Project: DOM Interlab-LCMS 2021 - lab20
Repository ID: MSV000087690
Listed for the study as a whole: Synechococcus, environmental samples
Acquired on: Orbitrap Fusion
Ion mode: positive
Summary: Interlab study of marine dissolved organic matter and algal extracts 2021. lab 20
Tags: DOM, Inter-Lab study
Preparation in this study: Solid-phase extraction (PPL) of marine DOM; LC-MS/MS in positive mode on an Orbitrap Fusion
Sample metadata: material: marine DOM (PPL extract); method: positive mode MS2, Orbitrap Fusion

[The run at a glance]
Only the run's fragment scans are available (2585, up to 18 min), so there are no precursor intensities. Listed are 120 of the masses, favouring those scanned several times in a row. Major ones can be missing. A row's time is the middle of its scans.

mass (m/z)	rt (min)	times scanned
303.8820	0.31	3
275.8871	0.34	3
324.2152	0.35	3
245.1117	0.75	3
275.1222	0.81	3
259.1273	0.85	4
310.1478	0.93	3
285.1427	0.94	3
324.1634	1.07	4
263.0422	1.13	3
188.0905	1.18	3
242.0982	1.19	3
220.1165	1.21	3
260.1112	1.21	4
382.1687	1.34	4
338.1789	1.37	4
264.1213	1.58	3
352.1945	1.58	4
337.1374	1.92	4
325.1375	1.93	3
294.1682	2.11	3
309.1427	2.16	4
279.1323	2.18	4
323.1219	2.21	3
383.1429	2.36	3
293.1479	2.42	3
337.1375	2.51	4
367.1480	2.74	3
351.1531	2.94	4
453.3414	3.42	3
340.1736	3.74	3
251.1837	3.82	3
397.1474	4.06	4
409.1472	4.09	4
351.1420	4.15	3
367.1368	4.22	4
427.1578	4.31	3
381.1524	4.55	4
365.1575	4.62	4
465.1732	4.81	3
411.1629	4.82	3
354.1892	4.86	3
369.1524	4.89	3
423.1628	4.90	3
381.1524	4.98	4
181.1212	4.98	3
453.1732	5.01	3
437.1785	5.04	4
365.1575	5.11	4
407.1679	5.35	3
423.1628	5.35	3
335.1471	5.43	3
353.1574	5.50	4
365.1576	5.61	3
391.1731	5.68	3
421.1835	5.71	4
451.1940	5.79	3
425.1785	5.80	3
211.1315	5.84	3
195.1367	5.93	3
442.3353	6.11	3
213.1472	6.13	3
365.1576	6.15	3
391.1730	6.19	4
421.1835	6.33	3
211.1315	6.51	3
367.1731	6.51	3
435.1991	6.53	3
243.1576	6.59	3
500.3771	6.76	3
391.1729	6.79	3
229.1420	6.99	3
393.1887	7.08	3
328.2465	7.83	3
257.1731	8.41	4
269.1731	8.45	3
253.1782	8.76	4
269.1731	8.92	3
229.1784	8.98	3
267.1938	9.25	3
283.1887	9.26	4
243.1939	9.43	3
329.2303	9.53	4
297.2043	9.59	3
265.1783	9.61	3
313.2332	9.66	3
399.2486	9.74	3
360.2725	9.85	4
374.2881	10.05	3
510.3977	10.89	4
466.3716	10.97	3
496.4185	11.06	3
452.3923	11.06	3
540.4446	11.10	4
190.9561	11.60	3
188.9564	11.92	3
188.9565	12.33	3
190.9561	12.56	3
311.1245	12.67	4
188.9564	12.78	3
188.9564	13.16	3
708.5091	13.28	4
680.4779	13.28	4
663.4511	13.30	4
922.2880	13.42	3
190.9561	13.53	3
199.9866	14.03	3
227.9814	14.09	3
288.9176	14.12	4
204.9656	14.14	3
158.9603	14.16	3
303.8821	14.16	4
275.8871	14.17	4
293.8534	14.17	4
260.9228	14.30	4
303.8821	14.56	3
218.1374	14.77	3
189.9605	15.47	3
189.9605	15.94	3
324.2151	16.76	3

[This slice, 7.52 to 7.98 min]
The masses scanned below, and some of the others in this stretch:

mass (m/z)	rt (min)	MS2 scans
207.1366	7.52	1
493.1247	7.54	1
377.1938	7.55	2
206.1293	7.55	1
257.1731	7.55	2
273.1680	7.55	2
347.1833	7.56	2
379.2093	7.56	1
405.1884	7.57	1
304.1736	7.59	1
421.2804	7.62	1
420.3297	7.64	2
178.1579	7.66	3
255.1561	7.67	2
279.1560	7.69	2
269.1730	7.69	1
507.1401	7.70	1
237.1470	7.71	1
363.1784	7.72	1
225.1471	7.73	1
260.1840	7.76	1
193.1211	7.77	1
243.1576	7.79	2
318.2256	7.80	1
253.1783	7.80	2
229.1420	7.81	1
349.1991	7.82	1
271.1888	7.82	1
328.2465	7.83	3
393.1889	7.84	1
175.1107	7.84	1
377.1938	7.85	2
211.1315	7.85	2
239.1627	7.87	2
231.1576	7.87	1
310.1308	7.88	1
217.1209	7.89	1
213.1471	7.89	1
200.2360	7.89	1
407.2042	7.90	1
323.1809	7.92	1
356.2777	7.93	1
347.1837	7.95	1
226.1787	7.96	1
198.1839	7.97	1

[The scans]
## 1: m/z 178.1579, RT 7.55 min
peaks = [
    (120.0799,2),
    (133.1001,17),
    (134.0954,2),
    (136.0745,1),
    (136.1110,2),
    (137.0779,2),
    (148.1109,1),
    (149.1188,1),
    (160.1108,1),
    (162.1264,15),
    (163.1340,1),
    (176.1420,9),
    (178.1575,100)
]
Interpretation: C12H20N+; most likely C12H19N as [M+H]+. No structure assigned. Class: Benzene and substituted derivatives.
Possible structures for C12H19N [M+H]+ (probability):
- 2,6-Diisopropylaniline, CC(C)c1cccc(C(C)C)c1N 31%
- not listed 69%
Peak assignments:
- 120.0799 C8H10N+
- 133.1001 C10H13+
- 134.0954 C9H12N+
- 136.1110 C9H14N+
- 148.1109 C10H14N+
- 162.1264 C11H16N+
- 178.1575 C12H20N+ (precursor)

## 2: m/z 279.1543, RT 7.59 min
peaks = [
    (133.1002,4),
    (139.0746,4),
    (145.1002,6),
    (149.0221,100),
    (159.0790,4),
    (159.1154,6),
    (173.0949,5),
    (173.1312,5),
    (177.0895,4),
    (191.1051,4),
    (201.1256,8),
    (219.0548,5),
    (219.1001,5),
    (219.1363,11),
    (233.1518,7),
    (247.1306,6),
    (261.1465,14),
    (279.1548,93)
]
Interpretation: Not annotated.

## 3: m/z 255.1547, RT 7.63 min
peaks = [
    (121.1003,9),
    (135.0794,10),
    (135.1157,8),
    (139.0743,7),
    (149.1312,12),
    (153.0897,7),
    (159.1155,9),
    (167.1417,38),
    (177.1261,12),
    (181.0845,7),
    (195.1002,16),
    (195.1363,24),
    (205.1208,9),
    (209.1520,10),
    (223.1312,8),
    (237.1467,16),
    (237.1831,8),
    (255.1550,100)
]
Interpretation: No annotation.

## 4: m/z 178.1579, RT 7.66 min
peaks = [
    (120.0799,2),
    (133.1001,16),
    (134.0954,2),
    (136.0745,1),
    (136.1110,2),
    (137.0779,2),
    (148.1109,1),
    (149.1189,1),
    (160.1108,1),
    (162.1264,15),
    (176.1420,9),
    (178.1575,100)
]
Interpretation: C12H20N+; most likely C12H19N as [M+H]+. No structure assigned. Class: Benzene and substituted derivatives.
Possible structures for C12H19N [M+H]+ (probability):
- 2,6-Diisopropylaniline, CC(C)c1cccc(C(C)C)c1N 31%
- not listed 69%
Peak assignments:
- 120.0799 C8H10N+
- 133.1001 C10H13+
- 134.0954 C9H12N+
- 136.1110 C9H14N+
- 148.1109 C10H14N+
- 162.1264 C11H16N+
- 178.1575 C12H20N+ (precursor)

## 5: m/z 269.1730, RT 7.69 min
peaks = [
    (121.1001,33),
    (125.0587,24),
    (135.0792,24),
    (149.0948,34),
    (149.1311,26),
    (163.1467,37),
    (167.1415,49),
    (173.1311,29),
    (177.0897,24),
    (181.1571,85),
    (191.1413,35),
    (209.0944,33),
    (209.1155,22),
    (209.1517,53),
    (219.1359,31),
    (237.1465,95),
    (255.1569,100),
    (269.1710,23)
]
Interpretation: Ion formula C15H25O4+; adduct and structure open.
Peak assignments:
- 121.1001 C9H13+
- 125.0587 C7H9O2+
- 135.0792 C9H11O+
- 149.0948 C10H13O+
- 149.1311 C11H17+
- 163.1467 C12H19+
- 167.1415 C11H19O+
- 173.1311 C13H17+
- 181.1571 C12H21O+
- 191.1413 C13H19O+
- 209.1155 C12H17O3+
- 209.1517 C13H21O2+
- 219.1359 C14H19O2+
- 237.1465 C14H21O3+
- 255.1569 C14H23O4+
- 269.1710 C15H25O4+ (precursor)

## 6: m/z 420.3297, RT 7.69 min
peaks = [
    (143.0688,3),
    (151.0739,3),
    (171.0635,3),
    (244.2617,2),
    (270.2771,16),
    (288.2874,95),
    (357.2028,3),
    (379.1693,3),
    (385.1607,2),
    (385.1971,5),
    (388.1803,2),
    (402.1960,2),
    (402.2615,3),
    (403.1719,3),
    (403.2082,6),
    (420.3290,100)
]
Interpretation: Precursor loses C5H8O4 to 288.2874. Ranked ion formulas (unconfirmed): C22H46NO6+, score 0.66. If C22H46NO6+: peaks explained: 288.2874 C17H38NO2+, 270.2771 C17H36NO+.

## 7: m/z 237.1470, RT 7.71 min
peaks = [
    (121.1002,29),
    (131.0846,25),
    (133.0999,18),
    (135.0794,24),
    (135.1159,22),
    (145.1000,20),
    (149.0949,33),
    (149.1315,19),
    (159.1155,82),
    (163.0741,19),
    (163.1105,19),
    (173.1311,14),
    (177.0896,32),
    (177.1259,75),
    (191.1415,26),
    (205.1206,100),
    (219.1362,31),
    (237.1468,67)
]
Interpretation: Ion formula C14H21O3+; adduct and structure open.
Peak assignments:
- 121.1002 C9H13+
- 131.0846 C10H11+
- 133.0999 C10H13+
- 135.0794 C9H11O+
- 135.1159 C10H15+
- 145.1000 C11H13+
- 149.0949 C10H13O+
- 149.1315 C11H17+
- 159.1155 C12H15+
- 163.0741 C10H11O2+
- 163.1105 C11H15O+
- 173.1311 C13H17+
- 177.0896 C11H13O2+
- 177.1259 C12H17O+
- 191.1415 C13H19O+
- 205.1206 C13H17O2+
- 219.1362 C14H19O2+
- 237.1468 C14H21O3+ (precursor)

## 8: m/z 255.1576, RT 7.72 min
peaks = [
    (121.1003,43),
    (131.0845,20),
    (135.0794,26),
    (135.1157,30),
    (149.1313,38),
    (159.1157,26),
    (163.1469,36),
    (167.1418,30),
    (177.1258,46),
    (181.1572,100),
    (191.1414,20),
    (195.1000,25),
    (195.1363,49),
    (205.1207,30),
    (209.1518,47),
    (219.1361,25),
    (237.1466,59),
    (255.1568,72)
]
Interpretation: Ion formula C14H23O4+; adduct and structure open.
Peak assignments:
- 121.1003 C9H13+
- 131.0845 C10H11+
- 135.0794 C9H11O+
- 135.1157 C10H15+
- 149.1313 C11H17+
- 159.1157 C12H15+
- 163.1469 C12H19+
- 167.1418 C11H19O+
- 177.1258 C12H17O+
- 181.1572 C12H21O+
- 191.1414 C13H19O+
- 195.1000 C11H15O3+
- 195.1363 C12H19O2+
- 205.1207 C13H17O2+
- 209.1518 C13H21O2+
- 219.1361 C14H19O2+
- 237.1466 C14H21O3+
- 255.1568 C14H23O4+ (precursor)

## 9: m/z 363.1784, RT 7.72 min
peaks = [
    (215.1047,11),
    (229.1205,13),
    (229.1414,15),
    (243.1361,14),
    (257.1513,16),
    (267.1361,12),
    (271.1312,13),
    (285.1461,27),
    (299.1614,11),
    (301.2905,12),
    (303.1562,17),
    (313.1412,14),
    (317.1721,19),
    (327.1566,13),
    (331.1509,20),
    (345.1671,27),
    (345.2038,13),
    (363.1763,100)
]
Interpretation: C20H27O6+; most likely C20H26O6 as [M+H]+. No structure assigned.
Peak assignments:
- 215.1047 C14H15O2+
- 229.1205 C15H17O2+
- 229.1414 C12H21O4+
- 243.1361 C16H19O2+
- 257.1513 C17H21O2+
- 267.1361 C18H19O2+
- 271.1312 C17H19O3+
- 285.1461 C18H21O3+
- 299.1614 C19H23O3+
- 303.1562 C18H23O4+
- 313.1412 C19H21O4+
- 317.1721 C19H25O4+
- 327.1566 C20H23O4+
- 331.1509 C19H23O5+
- 345.1671 C20H25O5+
- 363.1763 C20H27O6+ (precursor)

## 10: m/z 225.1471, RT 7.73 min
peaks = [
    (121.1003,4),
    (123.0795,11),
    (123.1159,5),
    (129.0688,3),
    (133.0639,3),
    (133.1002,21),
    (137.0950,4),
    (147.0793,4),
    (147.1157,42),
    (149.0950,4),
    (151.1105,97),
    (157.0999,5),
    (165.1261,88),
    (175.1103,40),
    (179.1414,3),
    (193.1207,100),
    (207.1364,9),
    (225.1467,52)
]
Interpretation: Ion formula C13H21O3+; adduct and structure open.
Peak assignments:
- 121.1003 C9H13+
- 123.0795 C8H11O+
- 123.1159 C9H15+
- 133.1002 C10H13+
- 147.1157 C11H15+
- 151.1105 C10H15O+
- 157.0999 C12H13+
- 165.1261 C11H17O+
- 175.1103 C12H15O+
- 193.1207 C12H17O2+
- 207.1364 C13H19O2+
- 225.1467 C13H21O3+ (precursor)

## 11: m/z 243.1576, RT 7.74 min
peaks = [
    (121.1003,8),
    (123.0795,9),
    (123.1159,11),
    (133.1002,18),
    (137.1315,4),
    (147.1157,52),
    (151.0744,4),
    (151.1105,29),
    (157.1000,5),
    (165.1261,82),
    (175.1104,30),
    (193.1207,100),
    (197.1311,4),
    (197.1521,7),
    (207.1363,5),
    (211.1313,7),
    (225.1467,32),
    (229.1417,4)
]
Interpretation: C13H23O4+; most likely C13H22O4 as [M+H]+. No structure assigned.
Peak assignments:
- 121.1003 C9H13+
- 123.0795 C8H11O+
- 123.1159 C9H15+
- 133.1002 C10H13+
- 137.1315 C10H17+
- 147.1157 C11H15+
- 151.1105 C10H15O+
- 157.1000 C12H13+
- 165.1261 C11H17O+
- 175.1104 C12H15O+
- 193.1207 C12H17O2+
- 197.1521 C12H21O2+
- 207.1363 C13H19O2+
- 211.1313 C12H19O3+
- 225.1467 C13H21O3+

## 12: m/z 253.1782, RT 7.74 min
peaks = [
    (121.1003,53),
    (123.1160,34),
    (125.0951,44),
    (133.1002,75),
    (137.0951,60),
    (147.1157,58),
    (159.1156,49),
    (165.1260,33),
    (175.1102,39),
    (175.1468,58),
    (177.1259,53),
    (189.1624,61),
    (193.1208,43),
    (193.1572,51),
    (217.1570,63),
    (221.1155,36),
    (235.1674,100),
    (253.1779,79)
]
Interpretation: Ion formula C15H25O3+; adduct and structure open.
Peak assignments:
- 121.1003 C9H13+
- 123.1160 C9H15+
- 125.0951 C8H13O+
- 133.1002 C10H13+
- 137.0951 C9H13O+
- 147.1157 C11H15+
- 159.1156 C12H15+
- 165.1260 C11H17O+
- 175.1102 C12H15O+
- 175.1468 C13H19+
- 177.1259 C12H17O+
- 189.1624 C14H21+
- 193.1208 C12H17O2+
- 193.1572 C13H21O+
- 217.1570 C15H21O+
- 235.1674 C15H23O2+
- 253.1779 C15H25O3+ (precursor)

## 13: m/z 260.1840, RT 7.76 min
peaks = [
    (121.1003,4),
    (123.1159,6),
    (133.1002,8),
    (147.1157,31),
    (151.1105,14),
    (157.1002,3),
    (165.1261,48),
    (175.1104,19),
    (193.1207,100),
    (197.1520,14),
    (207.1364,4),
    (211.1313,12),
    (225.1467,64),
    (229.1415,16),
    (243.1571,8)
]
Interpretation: Comes out with scan 11, and the two masses fit one molecule, C13H22O4, as [M+H]+ there and [M+NH4]+ here. That would make the ion C13H26NO4+.
Peak assignments:
- 123.1159 C9H15+
- 133.1002 C10H13+
- 147.1157 C11H15+
- 151.1105 C10H15O+
- 165.1261 C11H17O+
- 175.1104 C12H15O+
- 193.1207 C12H17O2+
- 197.1520 C12H21O2+
- 207.1364 C13H19O2+
- 211.1313 C12H19O3+
- 225.1467 C13H21O3+
- 229.1415 C12H21O4+
- 243.1571 C13H23O4+

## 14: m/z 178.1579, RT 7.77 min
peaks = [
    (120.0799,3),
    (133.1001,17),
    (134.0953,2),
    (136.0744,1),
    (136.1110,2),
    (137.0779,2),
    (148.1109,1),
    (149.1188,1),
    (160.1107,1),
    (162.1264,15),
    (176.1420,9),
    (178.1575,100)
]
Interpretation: C12H20N+; most likely C12H19N as [M+H]+. No structure assigned.
Possible structures for C12H19N [M+H]+ (probability):
- 2,6-Diisopropylaniline, CC(C)c1cccc(C(C)C)c1N 31%
- not listed 69%
Peak assignments:
- 120.0799 C8H10N+
- 133.1001 C10H13+
- 134.0953 C9H12N+
- 136.1110 C9H14N+
- 148.1109 C10H14N+
- 162.1264 C11H16N+
- 178.1575 C12H20N+ (precursor)

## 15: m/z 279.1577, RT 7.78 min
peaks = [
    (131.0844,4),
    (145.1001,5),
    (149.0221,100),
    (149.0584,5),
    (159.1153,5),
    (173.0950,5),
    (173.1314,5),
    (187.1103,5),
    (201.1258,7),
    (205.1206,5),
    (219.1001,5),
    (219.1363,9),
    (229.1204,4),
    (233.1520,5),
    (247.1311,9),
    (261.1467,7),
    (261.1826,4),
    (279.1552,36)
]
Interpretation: Ion formula C16H23O4+; adduct and structure open. Class: Benzene and substituted derivatives.
Peak assignments:
- 145.1001 C11H13+
- 149.0221 C8H5O3+
- 149.0584 C9H9O2+
- 159.1153 C12H15+
- 173.0950 C12H13O+
- 173.1314 C13H17+
- 187.1103 C13H15O+
- 201.1258 C14H17O+
- 205.1206 C13H17O2+
- 219.1001 C13H15O3+
- 219.1363 C14H19O2+
- 233.1520 C15H21O2+
- 247.1311 C15H19O3+
- 261.1467 C16H21O3+
- 279.1552 C16H23O4+ (precursor)

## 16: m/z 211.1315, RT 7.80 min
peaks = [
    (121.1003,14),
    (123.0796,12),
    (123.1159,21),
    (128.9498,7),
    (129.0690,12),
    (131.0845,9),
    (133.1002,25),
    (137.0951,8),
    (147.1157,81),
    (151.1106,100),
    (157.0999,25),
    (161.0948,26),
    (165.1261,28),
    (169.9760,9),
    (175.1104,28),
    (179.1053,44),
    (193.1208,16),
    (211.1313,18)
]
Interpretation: Ion formula C12H19O3+; adduct and structure open.
Peak assignments:
- 121.1003 C9H13+
- 123.0796 C8H11O+
- 123.1159 C9H15+
- 129.0690 C10H9+
- 131.0845 C10H11+
- 133.1002 C10H13+
- 137.0951 C9H13O+
- 147.1157 C11H15+
- 151.1106 C10H15O+
- 157.0999 C12H13+
- 161.0948 C11H13O+
- 165.1261 C11H17O+
- 175.1104 C12H15O+
- 179.1053 C11H15O2+
- 193.1208 C12H17O2+
- 211.1313 C12H19O3+ (precursor)

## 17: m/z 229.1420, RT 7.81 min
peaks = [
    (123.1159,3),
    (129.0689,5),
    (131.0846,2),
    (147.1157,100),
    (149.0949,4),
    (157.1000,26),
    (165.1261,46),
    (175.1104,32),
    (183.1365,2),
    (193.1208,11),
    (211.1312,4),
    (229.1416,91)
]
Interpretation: Ion formula C12H21O4+; adduct and structure open.
Peak assignments:
- 129.0689 C10H9+
- 147.1157 C11H15+
- 149.0949 C10H13O+
- 157.1000 C12H13+
- 165.1261 C11H17O+
- 175.1104 C12H15O+
- 193.1208 C12H17O2+
- 211.1312 C12H19O3+
- 229.1416 C12H21O4+ (precursor)

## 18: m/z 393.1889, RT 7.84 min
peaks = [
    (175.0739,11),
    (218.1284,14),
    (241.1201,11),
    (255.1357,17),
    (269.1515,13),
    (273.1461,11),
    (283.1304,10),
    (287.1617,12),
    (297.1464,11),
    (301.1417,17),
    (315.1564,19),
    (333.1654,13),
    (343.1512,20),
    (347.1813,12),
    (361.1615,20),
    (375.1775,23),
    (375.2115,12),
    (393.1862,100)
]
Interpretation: C21H29O7+; most likely C21H28O7 as [M+H]+. No structure assigned.
Peak assignments:
- 175.0739 C11H11O2+
- 218.1284 C14H18O2+•
- 241.1201 C16H17O2+
- 255.1357 C17H19O2+
- 269.1515 C18H21O2+
- 273.1461 C17H21O3+
- 283.1304 C18H19O3+
- 287.1617 C18H23O3+
- 297.1464 C19H21O3+
- 301.1417 C18H21O4+
- 315.1564 C19H23O4+
- 343.1512 C20H23O5+
- 361.1615 C20H25O6+
- 375.1775 C21H27O6+
- 393.1862 C21H29O7+ (precursor)

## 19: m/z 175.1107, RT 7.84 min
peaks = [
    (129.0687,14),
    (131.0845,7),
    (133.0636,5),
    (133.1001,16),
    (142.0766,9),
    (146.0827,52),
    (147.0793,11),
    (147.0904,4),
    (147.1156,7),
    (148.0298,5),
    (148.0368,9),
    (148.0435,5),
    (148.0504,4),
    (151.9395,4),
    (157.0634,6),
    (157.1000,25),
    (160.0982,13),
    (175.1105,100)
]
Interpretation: Ion formula C12H15O+; adduct and structure open. May be an in-source fragment.
Peak assignments:
- 129.0687 C10H9+
- 131.0845 C10H11+
- 133.0636 C9H9O+
- 133.1001 C10H13+
- 142.0766 C11H10+•
- 147.0793 C10H11O+
- 147.1156 C11H15+
- 157.1000 C12H13+
- 175.1105 C12H15O+ (precursor)

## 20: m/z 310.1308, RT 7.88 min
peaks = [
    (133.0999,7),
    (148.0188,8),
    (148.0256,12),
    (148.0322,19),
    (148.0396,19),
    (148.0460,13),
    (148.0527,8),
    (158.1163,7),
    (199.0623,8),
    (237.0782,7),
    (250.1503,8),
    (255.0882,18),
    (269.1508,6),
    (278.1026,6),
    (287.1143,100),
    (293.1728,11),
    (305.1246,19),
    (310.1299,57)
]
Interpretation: Small ions: 158.1163 C8H16NO2+, 133.0999 C10H13+.

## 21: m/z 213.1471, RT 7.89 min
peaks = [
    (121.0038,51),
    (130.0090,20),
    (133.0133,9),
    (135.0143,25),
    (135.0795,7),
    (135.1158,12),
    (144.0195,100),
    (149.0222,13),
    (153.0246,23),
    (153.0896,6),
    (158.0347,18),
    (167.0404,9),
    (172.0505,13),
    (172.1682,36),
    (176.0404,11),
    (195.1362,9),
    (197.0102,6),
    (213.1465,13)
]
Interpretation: C12H21O3+; most likely C12H20O3 as [M+H]+. No structure assigned. Much of the strong signal is not assigned to this ion.

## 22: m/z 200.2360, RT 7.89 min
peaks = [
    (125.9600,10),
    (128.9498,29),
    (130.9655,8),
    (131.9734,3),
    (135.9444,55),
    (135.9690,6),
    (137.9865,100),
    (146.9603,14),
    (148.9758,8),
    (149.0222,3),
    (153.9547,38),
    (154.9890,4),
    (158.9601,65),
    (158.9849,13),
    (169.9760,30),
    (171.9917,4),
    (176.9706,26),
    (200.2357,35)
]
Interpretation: Reads as inorganic or metal-containing ion.

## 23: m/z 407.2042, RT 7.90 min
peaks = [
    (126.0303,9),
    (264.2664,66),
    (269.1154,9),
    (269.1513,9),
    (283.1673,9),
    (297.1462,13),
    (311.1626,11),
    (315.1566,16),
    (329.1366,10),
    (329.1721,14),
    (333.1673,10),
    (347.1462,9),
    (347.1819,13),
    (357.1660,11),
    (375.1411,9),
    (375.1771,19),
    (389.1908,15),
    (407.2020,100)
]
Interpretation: C22H31O7+; most likely C22H30O7 as [M+H]+. No structure assigned.
Peak assignments:
- 126.0303 C6H6O3+•
- 269.1513 C18H21O2+
- 283.1673 C19H23O2+
- 297.1462 C19H21O3+
- 311.1626 C20H23O3+
- 315.1566 C19H23O4+
- 329.1366 C19H21O5+
- 329.1721 C20H25O4+
- 333.1673 C19H25O5+
- 347.1462 C19H23O6+
- 347.1819 C20H27O5+
- 357.1660 C21H25O5+
- 375.1771 C21H27O6+
- 407.2020 C22H31O7+ (precursor)

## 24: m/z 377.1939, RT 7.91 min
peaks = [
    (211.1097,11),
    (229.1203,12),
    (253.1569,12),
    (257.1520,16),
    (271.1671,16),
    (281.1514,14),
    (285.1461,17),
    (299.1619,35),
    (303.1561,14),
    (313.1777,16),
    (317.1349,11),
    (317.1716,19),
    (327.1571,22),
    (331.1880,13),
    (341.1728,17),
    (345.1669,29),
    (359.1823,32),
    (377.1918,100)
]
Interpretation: C21H29O6+; most likely C21H28O6 as [M+H]+. No structure assigned.
Peak assignments:
- 211.1097 C15H15O+
- 229.1203 C15H17O2+
- 253.1569 C18H21O+
- 257.1520 C17H21O2+
- 271.1671 C18H23O2+
- 281.1514 C19H21O2+
- 285.1461 C18H21O3+
- 299.1619 C19H23O3+
- 303.1561 C18H23O4+
- 313.1777 C20H25O3+
- 317.1349 C18H21O5+
- 317.1716 C19H25O4+
- 327.1571 C20H23O4+
- 331.1880 C20H27O4+
- 341.1728 C21H25O4+
- 345.1669 C20H25O5+
- 359.1823 C21H27O5+
- 377.1918 C21H29O6+ (precursor)

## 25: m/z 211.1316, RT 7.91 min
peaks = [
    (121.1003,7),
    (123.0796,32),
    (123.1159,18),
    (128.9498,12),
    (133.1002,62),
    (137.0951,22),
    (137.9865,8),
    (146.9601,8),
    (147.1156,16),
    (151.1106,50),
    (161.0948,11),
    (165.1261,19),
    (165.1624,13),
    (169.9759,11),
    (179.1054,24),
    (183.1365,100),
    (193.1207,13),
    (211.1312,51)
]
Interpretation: Ion formula C12H19O3+; adduct and structure open.
Peak assignments:
- 121.1003 C9H13+
- 123.0796 C8H11O+
- 123.1159 C9H15+
- 133.1002 C10H13+
- 137.0951 C9H13O+
- 147.1156 C11H15+
- 151.1106 C10H15O+
- 161.0948 C11H13O+
- 165.1261 C11H17O+
- 179.1054 C11H15O2+
- 183.1365 C11H19O2+
- 193.1207 C12H17O2+
- 211.1312 C12H19O3+ (precursor)

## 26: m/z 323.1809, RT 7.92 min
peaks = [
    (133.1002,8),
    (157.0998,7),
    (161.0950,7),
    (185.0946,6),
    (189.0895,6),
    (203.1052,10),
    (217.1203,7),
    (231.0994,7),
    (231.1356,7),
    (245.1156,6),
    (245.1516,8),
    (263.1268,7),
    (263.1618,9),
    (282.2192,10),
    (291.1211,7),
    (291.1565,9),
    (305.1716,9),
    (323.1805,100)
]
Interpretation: Ion formula probably C16H28NaO5+. Another ion of the same compound would help confirm this.
Peak assignments:
- 133.1002 C10H13+
- 157.0998 C12H13+
- 161.0950 C11H13O+
- 185.0946 C13H13O+
- 203.1052 C13H15O2+
- 217.1203 C14H17O2+
- 231.1356 C15H19O2+
- 245.1516 C16H21O2+
- 263.1618 C16H23O3+
- 323.1805 C16H28NaO5+ (precursor)

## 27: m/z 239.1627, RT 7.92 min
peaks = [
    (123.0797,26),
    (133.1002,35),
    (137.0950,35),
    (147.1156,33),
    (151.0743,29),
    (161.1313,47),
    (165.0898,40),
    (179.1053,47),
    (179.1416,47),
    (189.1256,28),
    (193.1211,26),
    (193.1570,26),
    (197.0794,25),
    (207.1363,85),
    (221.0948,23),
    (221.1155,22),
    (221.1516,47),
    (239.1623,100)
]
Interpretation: Ion formula C14H23O3+; adduct and structure open.
Peak assignments:
- 123.0797 C8H11O+
- 133.1002 C10H13+
- 137.0950 C9H13O+
- 147.1156 C11H15+
- 151.0743 C9H11O2+
- 161.1313 C12H17+
- 165.0898 C10H13O2+
- 179.1053 C11H15O2+
- 179.1416 C12H19O+
- 189.1256 C13H17O+
- 193.1211 C12H17O2+
- 193.1570 C13H21O+
- 207.1363 C13H19O2+
- 221.1516 C14H21O2+
- 239.1623 C14H23O3+ (precursor)

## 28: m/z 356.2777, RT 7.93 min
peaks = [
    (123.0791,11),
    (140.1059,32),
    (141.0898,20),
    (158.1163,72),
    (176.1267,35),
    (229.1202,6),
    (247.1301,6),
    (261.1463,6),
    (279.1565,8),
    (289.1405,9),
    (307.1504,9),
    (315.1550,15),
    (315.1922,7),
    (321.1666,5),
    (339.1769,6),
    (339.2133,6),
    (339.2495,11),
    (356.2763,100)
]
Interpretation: C20H38NO4+; most likely C20H37NO4 as [M+H]+. No structure assigned.
Peak assignments:
- 123.0791 C8H11O+
- 140.1059 C8H14NO+
- 141.0898 C8H13O2+
- 158.1163 C8H16NO2+
- 176.1267 C8H18NO3+
- 339.2495 C20H35O4+
- 356.2763 C20H38NO4+ (precursor)

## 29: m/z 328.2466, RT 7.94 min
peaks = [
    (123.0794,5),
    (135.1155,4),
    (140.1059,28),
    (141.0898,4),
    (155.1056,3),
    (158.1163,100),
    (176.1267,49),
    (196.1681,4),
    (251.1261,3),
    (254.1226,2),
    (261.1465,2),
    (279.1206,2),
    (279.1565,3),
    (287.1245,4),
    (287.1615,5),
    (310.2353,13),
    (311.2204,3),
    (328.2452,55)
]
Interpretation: Level 3: C18H33NO4 | [M+H]+ | C1CCCCCC(=O)NC(CC(C)C)C(O)CC(=O)OC(C)C1 or isomer.
Peak assignments:
- 123.0794 C8H11O+
- 135.1155 C10H15+
- 140.1059 C8H14NO+
- 158.1163 C8H16NO2+
- 176.1267 C8H18NO3+
- 310.2353 C18H32NO3+
- 328.2452 C18H34NO4+ (precursor)

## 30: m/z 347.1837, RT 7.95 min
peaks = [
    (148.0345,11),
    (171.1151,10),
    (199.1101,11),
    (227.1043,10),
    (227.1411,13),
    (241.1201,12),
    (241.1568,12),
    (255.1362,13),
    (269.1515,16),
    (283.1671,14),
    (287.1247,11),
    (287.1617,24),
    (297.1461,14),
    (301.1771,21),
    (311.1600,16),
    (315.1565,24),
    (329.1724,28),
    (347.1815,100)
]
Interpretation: Ion formula C20H27O5+; adduct and structure open.
Peak assignments:
- 171.1151 C13H15+
- 199.1101 C14H15O+
- 227.1043 C15H15O2+
- 227.1411 C16H19O+
- 241.1201 C16H17O2+
- 241.1568 C17H21O+
- 255.1362 C17H19O2+
- 269.1515 C18H21O2+
- 283.1671 C19H23O2+
- 287.1247 C17H19O4+
- 287.1617 C18H23O3+
- 297.1461 C19H21O3+
- 301.1771 C19H25O3+
- 315.1565 C19H23O4+
- 329.1724 C20H25O4+
- 347.1815 C20H27O5+ (precursor)

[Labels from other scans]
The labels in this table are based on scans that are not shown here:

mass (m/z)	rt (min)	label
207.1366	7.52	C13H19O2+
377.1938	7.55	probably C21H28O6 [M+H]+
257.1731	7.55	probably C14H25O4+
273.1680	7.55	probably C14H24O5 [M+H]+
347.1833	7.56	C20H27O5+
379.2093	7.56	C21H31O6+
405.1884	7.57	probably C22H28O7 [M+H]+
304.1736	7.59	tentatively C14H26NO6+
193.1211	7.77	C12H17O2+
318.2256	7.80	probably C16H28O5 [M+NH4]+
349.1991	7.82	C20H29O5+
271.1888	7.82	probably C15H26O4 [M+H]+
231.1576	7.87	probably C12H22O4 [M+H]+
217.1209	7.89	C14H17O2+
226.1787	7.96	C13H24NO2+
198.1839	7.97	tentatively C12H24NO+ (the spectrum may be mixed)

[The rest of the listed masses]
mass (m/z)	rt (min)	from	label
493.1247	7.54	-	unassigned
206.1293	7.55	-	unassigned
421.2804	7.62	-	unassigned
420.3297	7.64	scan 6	unassigned
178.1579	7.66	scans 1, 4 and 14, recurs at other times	probably C12H19N [M+H]+ (perhaps background, or a peak's tail)
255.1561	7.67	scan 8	C14H23O4+
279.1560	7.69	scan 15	C16H23O4+
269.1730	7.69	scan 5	C15H25O4+
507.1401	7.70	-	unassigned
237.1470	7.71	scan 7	C14H21O3+
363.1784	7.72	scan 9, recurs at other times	probably C20H26O6 [M+H]+ (perhaps background, or a peak's tail)
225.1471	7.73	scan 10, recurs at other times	C13H21O3+ (perhaps background, or a peak's tail)
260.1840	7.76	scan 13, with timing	probably [M+NH4]+ of the molecule that gives 243.1576 (C13H22O4)
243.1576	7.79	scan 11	probably C13H22O4 [M+H]+
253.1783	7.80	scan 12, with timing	probably [M+H-H2O]+ of the molecule that gives 271.1888 (C15H26O4)
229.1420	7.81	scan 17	C12H21O4+
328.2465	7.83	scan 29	tentatively CC(C)CC1NC(=O)CCCCCCCC(C)OC(=O)CC1O or an isomer, C18H33NO4 [M+H]+
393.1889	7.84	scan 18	probably C21H28O7 [M+H]+
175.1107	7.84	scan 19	C12H15O+
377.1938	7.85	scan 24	probably C21H28O6 [M+H]+
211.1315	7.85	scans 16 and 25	C12H19O3+
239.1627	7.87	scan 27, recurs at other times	C14H23O3+ (perhaps background, or a peak's tail)
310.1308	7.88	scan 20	unassigned
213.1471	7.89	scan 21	probably C12H20O3 [M+H]+ (the spectrum may be mixed)
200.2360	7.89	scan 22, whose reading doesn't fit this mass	unassigned
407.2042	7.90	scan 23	probably C22H30O7 [M+H]+
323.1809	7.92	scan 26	tentatively C16H28NaO5+
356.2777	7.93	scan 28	probably C20H37NO4 [M+H]+
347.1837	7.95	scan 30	C20H27O5+

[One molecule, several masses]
- At 7.79 min, 2 masses probably come from one molecule, C13H22O4: 243.1576 [M+H]+ and 260.1840 [M+NH4]+.
- At 7.82 min, 2 masses probably come from one molecule, C15H26O4: 271.1888 [M+H]+ and 253.1783 [M+H-H2O]+.